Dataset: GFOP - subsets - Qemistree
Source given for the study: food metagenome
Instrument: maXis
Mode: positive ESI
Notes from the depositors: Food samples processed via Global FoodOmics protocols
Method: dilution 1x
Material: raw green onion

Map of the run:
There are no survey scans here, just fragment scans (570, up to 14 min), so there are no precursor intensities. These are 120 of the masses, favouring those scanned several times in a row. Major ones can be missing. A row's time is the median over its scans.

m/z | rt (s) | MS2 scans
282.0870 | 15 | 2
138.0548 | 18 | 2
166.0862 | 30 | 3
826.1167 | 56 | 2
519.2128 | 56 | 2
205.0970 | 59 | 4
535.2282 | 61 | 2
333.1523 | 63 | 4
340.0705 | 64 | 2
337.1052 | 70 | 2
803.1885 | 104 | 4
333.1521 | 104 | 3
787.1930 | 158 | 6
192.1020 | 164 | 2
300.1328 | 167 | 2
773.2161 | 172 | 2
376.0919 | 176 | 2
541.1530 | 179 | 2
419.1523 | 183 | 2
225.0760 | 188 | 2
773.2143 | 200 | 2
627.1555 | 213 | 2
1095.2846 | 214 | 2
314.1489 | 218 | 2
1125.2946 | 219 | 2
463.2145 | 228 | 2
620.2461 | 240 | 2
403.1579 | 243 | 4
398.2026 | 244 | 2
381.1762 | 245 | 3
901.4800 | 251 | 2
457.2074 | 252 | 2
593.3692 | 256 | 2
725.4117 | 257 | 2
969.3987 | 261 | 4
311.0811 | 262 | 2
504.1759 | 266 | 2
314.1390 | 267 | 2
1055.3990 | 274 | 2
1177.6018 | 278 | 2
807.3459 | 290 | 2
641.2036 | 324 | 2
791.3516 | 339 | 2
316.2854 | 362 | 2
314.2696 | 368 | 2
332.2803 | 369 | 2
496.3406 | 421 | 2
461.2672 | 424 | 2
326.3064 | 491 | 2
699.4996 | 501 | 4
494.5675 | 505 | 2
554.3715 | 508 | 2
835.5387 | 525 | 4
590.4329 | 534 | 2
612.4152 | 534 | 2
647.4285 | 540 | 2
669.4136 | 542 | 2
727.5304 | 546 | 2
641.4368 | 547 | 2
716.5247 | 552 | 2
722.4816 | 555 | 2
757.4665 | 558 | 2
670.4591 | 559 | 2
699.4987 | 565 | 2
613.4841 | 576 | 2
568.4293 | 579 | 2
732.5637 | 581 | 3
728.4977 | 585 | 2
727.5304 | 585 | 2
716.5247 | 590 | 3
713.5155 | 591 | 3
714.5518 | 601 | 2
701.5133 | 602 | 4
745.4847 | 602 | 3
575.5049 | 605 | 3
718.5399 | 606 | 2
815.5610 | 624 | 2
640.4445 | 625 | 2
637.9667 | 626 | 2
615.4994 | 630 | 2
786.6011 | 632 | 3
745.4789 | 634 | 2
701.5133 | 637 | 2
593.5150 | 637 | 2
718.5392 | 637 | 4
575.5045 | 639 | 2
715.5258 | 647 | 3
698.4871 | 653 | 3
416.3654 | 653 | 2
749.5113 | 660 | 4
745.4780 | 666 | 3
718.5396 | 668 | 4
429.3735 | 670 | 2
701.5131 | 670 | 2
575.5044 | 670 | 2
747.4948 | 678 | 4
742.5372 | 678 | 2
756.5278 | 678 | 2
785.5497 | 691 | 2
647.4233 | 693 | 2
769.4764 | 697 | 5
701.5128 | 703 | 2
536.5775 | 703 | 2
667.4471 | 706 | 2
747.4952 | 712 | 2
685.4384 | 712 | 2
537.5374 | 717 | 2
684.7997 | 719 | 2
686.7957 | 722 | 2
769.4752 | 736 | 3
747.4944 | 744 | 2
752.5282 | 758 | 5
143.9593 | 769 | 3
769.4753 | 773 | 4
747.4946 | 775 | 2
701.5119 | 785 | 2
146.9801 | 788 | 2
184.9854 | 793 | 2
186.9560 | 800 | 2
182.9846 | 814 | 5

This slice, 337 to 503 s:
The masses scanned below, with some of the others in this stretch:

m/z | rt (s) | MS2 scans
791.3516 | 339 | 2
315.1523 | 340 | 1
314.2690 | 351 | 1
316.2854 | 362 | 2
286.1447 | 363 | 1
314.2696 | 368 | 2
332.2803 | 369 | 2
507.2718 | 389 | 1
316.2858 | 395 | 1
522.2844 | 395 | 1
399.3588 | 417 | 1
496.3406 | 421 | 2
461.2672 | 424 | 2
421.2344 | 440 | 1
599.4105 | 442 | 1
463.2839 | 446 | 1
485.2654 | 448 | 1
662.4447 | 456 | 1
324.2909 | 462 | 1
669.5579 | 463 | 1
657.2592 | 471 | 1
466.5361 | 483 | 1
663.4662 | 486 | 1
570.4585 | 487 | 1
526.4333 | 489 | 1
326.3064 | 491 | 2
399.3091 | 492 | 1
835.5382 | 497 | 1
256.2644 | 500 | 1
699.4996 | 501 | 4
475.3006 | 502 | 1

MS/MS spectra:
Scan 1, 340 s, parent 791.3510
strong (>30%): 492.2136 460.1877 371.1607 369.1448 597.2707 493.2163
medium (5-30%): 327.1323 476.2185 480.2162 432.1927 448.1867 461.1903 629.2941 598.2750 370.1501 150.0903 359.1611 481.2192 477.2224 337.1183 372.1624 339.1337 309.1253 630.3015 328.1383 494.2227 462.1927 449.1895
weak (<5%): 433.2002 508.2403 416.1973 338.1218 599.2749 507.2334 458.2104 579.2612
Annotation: Ion C41H51N4O12+, likely [M+H]+ of C41H50N4O12; structure open. (p = 0.97).
Peak formulas, by exact mass:
- 630.3015 C32H44N3O10+
- 508.2403 C22H38NO12+
- 494.2227 C21H36NO12+
- 492.2136 C27H30N3O6+
- 476.2185 C27H30N3O5+
- 460.1877 C26H26N3O5+
- 448.1867 C25H26N3O5+
- 432.1927 C25H26N3O4+
- 371.1607 C20H23N2O5+
- 369.1448 C20H21N2O5+
- 359.1611 C19H23N2O5+
- 339.1337 C19H19N2O4+
- 309.1253 C18H17N2O3+

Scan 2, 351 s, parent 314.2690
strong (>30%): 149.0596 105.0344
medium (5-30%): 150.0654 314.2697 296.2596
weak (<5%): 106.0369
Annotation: Ion formula probably C18H36NO3+.

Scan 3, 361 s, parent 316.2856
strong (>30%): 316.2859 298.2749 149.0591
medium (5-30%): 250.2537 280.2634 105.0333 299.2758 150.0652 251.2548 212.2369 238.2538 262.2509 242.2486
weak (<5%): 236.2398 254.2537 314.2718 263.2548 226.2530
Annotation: Ion C18H38NO3+, likely [M+H]+ of C18H37NO3; structure open. (p = 0.84).
Structure candidates for C18H37NO3 [M+H]+, most likely first:
- 2-(hydroxymethyl)-5-tridecylpyrrolidine-3,4-diol, CCCCCCCCCCCCCC1NC(CO)C(O)C1O 0.26
- 2-tridecylpiperidine-3,4,5-triol, CCCCCCCCCCCCCC1NCC(O)C(O)C1O 0.16
- other 0.58
Peak formulas, by exact mass:
- 316.2859 C18H38NO3+ precursor
- 298.2749 C18H36NO2+ (H2O lost)
- 280.2634 C18H34NO+ (2 H2O lost)
- 250.2537 C17H32N+
- 242.2486 C15H32NO+ (C3H6O2 lost)
- 238.2538 C16H32N+ (C2H6O3 lost)
- 212.2369 C14H30N+

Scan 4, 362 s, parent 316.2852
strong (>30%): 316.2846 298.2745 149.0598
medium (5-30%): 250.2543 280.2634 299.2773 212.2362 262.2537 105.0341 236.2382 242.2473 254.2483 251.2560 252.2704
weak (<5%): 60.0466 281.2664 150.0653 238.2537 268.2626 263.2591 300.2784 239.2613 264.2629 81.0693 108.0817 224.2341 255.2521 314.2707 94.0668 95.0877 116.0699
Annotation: Ion C18H38NO3+, likely [M+H]+ of C18H37NO3; structure open. (p = 0.96).
Structure candidates for C18H37NO3 [M+H]+, most likely first:
- 2-(hydroxymethyl)-5-tridecylpyrrolidine-3,4-diol, CCCCCCCCCCCCCC1NC(CO)C(O)C1O 0.40
- 2-tridecylpiperidine-3,4,5-triol, CCCCCCCCCCCCCC1NCC(O)C(O)C1O 0.15
- CCCCCCCCCCCCC1CC(O)C(O)C(CO)N1 (in silico) 0.04
- other 0.41
Peak formulas, by exact mass:
- 316.2846 C18H38NO3+ precursor
- 298.2745 C18H36NO2+ (H2O lost)
- 280.2634 C18H34NO+ (2 H2O lost)
- 268.2626 C17H34NO+ (CH4O2 lost)
- 262.2537 C18H32N+ (3 H2O lost)
- 254.2483 C16H32NO+ (C2H6O2 lost)
- 252.2704 C17H34N+ (CH2O2 + H2O lost)
- 250.2543 C17H32N+
- 242.2473 C15H32NO+ (C3H6O2 lost)
- 238.2537 C16H32N+ (C2H6O3 lost)
- 236.2382 C16H30N+
- 212.2362 C14H30N+

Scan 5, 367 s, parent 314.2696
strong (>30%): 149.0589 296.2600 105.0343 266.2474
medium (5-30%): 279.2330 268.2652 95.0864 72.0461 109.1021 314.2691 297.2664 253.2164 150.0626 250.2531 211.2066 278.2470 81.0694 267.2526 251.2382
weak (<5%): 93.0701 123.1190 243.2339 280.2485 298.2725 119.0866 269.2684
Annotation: The ion is C18H36NO3+. (p = 0.99).
Peak formulas, by exact mass:
- 314.2691 C18H36NO3+ precursor
- 296.2600 C18H34NO2+ (H2O lost)
- 279.2330 C18H31O2+ (H2O + NH3 lost)
- 278.2470 C18H32NO+ (2 H2O lost)
- 268.2652 C17H34NO+ (CH2O2 lost)
- 266.2474 C17H32NO+ (CH4O2 lost)
- 253.2164 C16H29O2+ (C2H7NO lost)
- 251.2382 C17H31O+ (CH5NO2 lost)
- 250.2531 C17H32N+ (CH2O2 + H2O lost)
- 211.2066 C14H27O+
- 109.1021 C8H13+
- 105.0343 C7H5O+
- 95.0864 C7H11+
- 93.0701 C7H9+
- 81.0694 C6H9+

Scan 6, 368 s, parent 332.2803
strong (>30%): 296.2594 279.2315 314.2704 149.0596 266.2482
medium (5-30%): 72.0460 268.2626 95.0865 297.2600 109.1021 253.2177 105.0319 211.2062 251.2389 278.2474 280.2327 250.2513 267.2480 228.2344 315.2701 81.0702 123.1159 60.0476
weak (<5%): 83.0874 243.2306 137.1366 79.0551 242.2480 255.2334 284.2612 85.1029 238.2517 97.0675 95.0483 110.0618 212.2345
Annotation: Ion C18H38NO4+, likely [M+H]+ of C18H37NO4; structure open. (p = 0.90).
Peak formulas, by exact mass:
- 314.2704 C18H36NO3+ (H2O lost)
- 296.2594 C18H34NO2+ (2 H2O lost)
- 279.2315 C18H31O2+ (2 H2O + NH3 lost)
- 278.2474 C18H32NO+ (3 H2O lost)
- 268.2626 C17H34NO+ (CH2O2 + H2O lost)
- 266.2482 C17H32NO+
- 253.2177 C16H29O2+
- 251.2389 C17H31O+
- 243.2306 C15H31O2+ (C3H7NO2 lost)
- 211.2062 C14H27O+
- 123.1159 C9H15+
- 109.1021 C8H13+
- 95.0865 C7H11+
- 81.0702 C6H9+
- 79.0551 C6H7+

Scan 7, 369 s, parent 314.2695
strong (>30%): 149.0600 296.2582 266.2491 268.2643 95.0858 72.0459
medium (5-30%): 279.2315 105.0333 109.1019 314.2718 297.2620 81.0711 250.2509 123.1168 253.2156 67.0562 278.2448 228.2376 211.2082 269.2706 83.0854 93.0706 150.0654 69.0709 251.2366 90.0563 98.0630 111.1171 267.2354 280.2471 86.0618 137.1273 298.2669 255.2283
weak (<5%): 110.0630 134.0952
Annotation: Comes out with scan 6, and the two masses fit one molecule, C18H37NO4, as [M+H]+ there and [M+H-H2O]+ here. So this ion is probably C18H36NO3+.
Peak formulas, by exact mass:
- 314.2718 C18H36NO3+ precursor
- 296.2582 C18H34NO2+ (H2O lost)
- 279.2315 C18H31O2+ (H2O + NH3 lost)
- 268.2643 C17H34NO+ (CH2O2 lost)
- 266.2491 C17H32NO+ (CH4O2 lost)
- 253.2156 C16H29O2+ (C2H7NO lost)
- 251.2366 C17H31O+ (CH5NO2 lost)
- 123.1168 C9H15+
- 111.1171 C8H15+
- 109.1019 C8H13+
- 105.0333 C7H5O+
- 95.0858 C7H11+
- 93.0706 C7H9+
- 83.0854 C6H11+
- 69.0709 C5H9+

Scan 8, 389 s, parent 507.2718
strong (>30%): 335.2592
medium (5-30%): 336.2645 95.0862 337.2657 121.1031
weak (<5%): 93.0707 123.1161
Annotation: A weak lead: LPG 18:3, C24H43O9P, [M+H]+. (p = 0.60).
Peak formulas, by exact mass:
- 335.2592 C21H35O3+
- 95.0862 C7H11+
- 93.0707 C7H9+

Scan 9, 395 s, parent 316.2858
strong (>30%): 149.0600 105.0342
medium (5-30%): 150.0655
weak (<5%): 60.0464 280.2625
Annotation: Ion formula probably C18H38NO3+.

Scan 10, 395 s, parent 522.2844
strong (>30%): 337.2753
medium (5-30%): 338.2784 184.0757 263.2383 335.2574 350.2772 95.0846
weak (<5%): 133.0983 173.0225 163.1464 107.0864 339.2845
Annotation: A weak lead: LPS 18:2, C24H44NO9P, [M+H]+. (p = 0.57).
Peak formulas, by exact mass:
- 337.2753 C21H37O3+
- 335.2574 C21H35O3+
- 263.2383 C18H31O+
- 184.0757 C12H10NO+
- 95.0846 C7H11+

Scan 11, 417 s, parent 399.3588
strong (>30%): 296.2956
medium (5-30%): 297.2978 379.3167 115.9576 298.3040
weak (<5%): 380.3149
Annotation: [M+H]+ of C23H46N2O3; probably pendecamaine, CCCCCCCCCCCCCCCC(=O)NCCC[N+](C)(C)CC(=O)[O-] or a near isomer. (p = 0.80).
Peak formulas, by exact mass:
- 296.2956 C19H38NO+

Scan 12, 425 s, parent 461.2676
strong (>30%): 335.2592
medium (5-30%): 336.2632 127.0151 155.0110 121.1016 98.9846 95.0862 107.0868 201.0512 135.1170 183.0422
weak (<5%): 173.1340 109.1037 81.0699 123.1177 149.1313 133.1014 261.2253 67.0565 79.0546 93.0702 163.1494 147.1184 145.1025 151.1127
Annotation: Ion C23H42O7P+, likely [M+H]+ of C23H41O7P; structure open. (p = 1.00). Likely class: Glycerophospholipids.
Structure candidates for C23H41O7P [M+H]+, most likely first:
- CCC=CCC=CCC=CCCCCCCCC(=O)OCC(O)COP(=O)(O)OCC 0.44
- CCC=CCC=CCC=CCCCCCCCC(=O)OC(CO)COP(=O)(O)OCC (in silico) 0.04
- other 0.52
Peak formulas, by exact mass:
- 335.2592 C21H35O3+
- 201.0512 C5H14O6P+
- 183.0422 C5H12O5P+
- 155.0110 C3H8O5P+
- 135.1170 C10H15+
- 127.0151 C2H8O4P+
- 121.1016 C9H13+
- 98.9846 H4O4P+
- 95.0862 C7H11+

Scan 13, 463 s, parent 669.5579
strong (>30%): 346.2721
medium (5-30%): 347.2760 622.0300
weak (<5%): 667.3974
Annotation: Ion formula probably C40H74N2NaO4+. (p = 0.76)

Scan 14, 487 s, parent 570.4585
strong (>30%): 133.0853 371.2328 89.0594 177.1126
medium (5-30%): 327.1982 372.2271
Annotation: Ion C29H64NO9+, likely [M+NH4]+ of C29H60O9; structure open. (p = 0.94).
Structure candidates for C29H60O9 [M+NH4]+, most likely first:
- CCCCCCCCCCCC(C)OCCOCCOCCOCCOCCOCCOCCOCCO 0.26
- CCCCCCCCCCCCCOCCOCCOCCOCCOCCOCCOCCOCCO 0.14
- CCCCCCCCCCC(CC)OCCOCCOCCOCCOCCOCCOCCOCCO (in silico) 0.04
- CCCCCCC(CCCCCC)OCCOCCOCCOCCOCCOCCOCCOCCO (in silico) 0.03
- other 0.53
Peak formulas, by exact mass:
- 177.1126 C8H17O4+
- 133.0853 C6H13O3+
- 89.0594 C4H9O2+

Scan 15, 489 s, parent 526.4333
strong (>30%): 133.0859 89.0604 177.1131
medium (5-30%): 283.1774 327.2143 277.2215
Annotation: Ion C27H60NO8+, likely [M+NH4]+ of C27H56O8; structure open. (p = 0.94). Likely class: Organooxygen compounds.
Structure candidates for C27H56O8 [M+NH4]+, most likely first:
- CCCCCCCCCCCCCOCCOCCOCCOCCOCCOCCOCCO 0.19
- CCCCCCCCCCCC(C)OCCOCCOCCOCCOCCOCCOCCO (in silico) 0.10
- other 0.71

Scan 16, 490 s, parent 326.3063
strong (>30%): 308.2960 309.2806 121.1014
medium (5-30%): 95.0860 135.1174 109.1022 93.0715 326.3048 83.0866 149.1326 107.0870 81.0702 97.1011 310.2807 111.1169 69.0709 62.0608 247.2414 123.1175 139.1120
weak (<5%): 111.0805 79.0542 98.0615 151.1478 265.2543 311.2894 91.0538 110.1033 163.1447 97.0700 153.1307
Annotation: A weak lead: NAE 18:1, C20H39NO2, [M+H]+. (p = 0.52).
Peak formulas, by exact mass:
- 326.3048 C20H40NO2+ precursor
- 309.2806 C20H37O2+ (NH3 lost)
- 308.2960 C20H38NO+ (H2O lost)
- 247.2414 C18H31+
- 149.1326 C11H17+
- 139.1120 C9H15O+
- 135.1174 C10H15+
- 123.1175 C9H15+
- 121.1014 C9H13+
- 111.1169 C8H15+
- 111.0805 C7H11O+
- 109.1022 C8H13+
- 97.1011 C7H13+
- 95.0860 C7H11+
- 83.0866 C6H11+
- 81.0702 C6H9+
- 79.0542 C6H7+
- 69.0709 C5H9+
- 62.0608 C2H8NO+

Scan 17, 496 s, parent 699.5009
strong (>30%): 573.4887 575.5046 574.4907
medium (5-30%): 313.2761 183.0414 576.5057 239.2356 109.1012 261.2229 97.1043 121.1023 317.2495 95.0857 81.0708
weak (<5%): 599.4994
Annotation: Tentatively CCC=CCC=CCC=CCCCCCCCC(=O)OC(COC(=O)CCCCCCCCCCCCCCC)COP(=O)(O)OCC or a related isomer (C39H71O8P, [M+H]+). (p = 0.67).
Peak formulas, by exact mass:
- 575.5046 C37H67O4+
- 573.4887 C37H65O4+
- 317.2495 C21H33O2+
- 261.2229 C18H29O+
- 239.2356 C16H31O+
- 183.0414 C5H12O5P+
- 121.1023 C9H13+
- 109.1012 C8H13+
- 95.0857 C7H11+
- 81.0708 C6H9+

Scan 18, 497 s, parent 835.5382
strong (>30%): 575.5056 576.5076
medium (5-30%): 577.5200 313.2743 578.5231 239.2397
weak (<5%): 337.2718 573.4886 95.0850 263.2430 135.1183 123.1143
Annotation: A weak lead: PI 34:2, C43H79O13P, [M+H]+. (p = 0.64).
Peak formulas, by exact mass:
- 577.5200 C37H69O4+
- 575.5056 C37H67O4+
- 337.2718 C21H37O3+
- 313.2743 C19H37O3+

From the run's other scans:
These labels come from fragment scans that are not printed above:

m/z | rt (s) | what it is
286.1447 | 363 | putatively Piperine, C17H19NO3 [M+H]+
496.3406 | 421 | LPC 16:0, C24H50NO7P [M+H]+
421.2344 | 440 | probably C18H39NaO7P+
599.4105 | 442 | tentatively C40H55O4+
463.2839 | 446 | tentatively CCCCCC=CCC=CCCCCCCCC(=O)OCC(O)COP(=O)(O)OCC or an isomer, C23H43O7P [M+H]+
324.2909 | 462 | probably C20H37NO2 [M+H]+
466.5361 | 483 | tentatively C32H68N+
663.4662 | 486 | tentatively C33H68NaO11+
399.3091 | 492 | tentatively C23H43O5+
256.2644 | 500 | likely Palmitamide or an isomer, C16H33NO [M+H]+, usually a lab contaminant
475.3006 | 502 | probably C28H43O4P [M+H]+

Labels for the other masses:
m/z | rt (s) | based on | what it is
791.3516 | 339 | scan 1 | probably C41H50N4O12 [M+H]+
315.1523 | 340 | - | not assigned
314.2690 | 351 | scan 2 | tentatively C18H36NO3+
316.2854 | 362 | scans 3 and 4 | probably C18H37NO3 [M+H]+
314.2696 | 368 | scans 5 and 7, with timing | probably [M+H-H2O]+ of the molecule that gives 332.2803 (C18H37NO4)
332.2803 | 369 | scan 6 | probably C18H37NO4 [M+H]+
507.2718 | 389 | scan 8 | tentatively LPG 18:3, C24H43O9P [M+H]+
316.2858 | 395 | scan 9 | tentatively C18H38NO3+
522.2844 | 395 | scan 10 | tentatively LPS 18:2, C24H44NO9P [M+H]+
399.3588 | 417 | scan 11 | likely pendecamaine or an isomer, C23H46N2O3 [M+H]+, usually a lab contaminant
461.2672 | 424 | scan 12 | probably C23H41O7P [M+H]+
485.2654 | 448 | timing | probably [M+Na]+ of the molecule that gives 463.2839 (tentatively CCCCCC=CCC=CCCCCCCCC(=O)OCC(O)COP(=O)(O)OCC or an isomer)
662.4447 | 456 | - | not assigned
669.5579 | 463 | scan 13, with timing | probably [2M+Na]+ of the molecule that gives 324.2909 (C20H37NO2)
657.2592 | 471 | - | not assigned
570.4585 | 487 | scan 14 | probably C29H60O9 [M+NH4]+
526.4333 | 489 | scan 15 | probably C27H56O8 [M+NH4]+
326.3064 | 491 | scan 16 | tentatively NAE 18:1, C20H39NO2 [M+H]+
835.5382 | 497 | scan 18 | tentatively PI 34:2, C43H79O13P [M+H]+
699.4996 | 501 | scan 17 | tentatively CCC=CCC=CCC=CCCCCCCCC(=O)OC(COC(=O)CCCCCCCCCCCCCCC)COP(=O)(O)OCC or an isomer, C39H71O8P [M+H]+

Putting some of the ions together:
- At 369 s, 2 masses probably come from one molecule, C18H37NO4: 332.2803 [M+H]+ and 314.2696 [M+H-H2O]+.
- At 446 s, 2 masses probably come from one molecule, tentatively CCCCCC=CCC=CCCCCCCCC(=O)OCC(O)COP(=O)(O)OCC or an isomer (C23H43O7P): 463.2839 [M+H]+ and 485.2654 [M+Na]+.
- At 462 s, 2 masses probably come from one molecule, C20H37NO2: 324.2909 [M+H]+ and 669.5579 [2M+Na]+.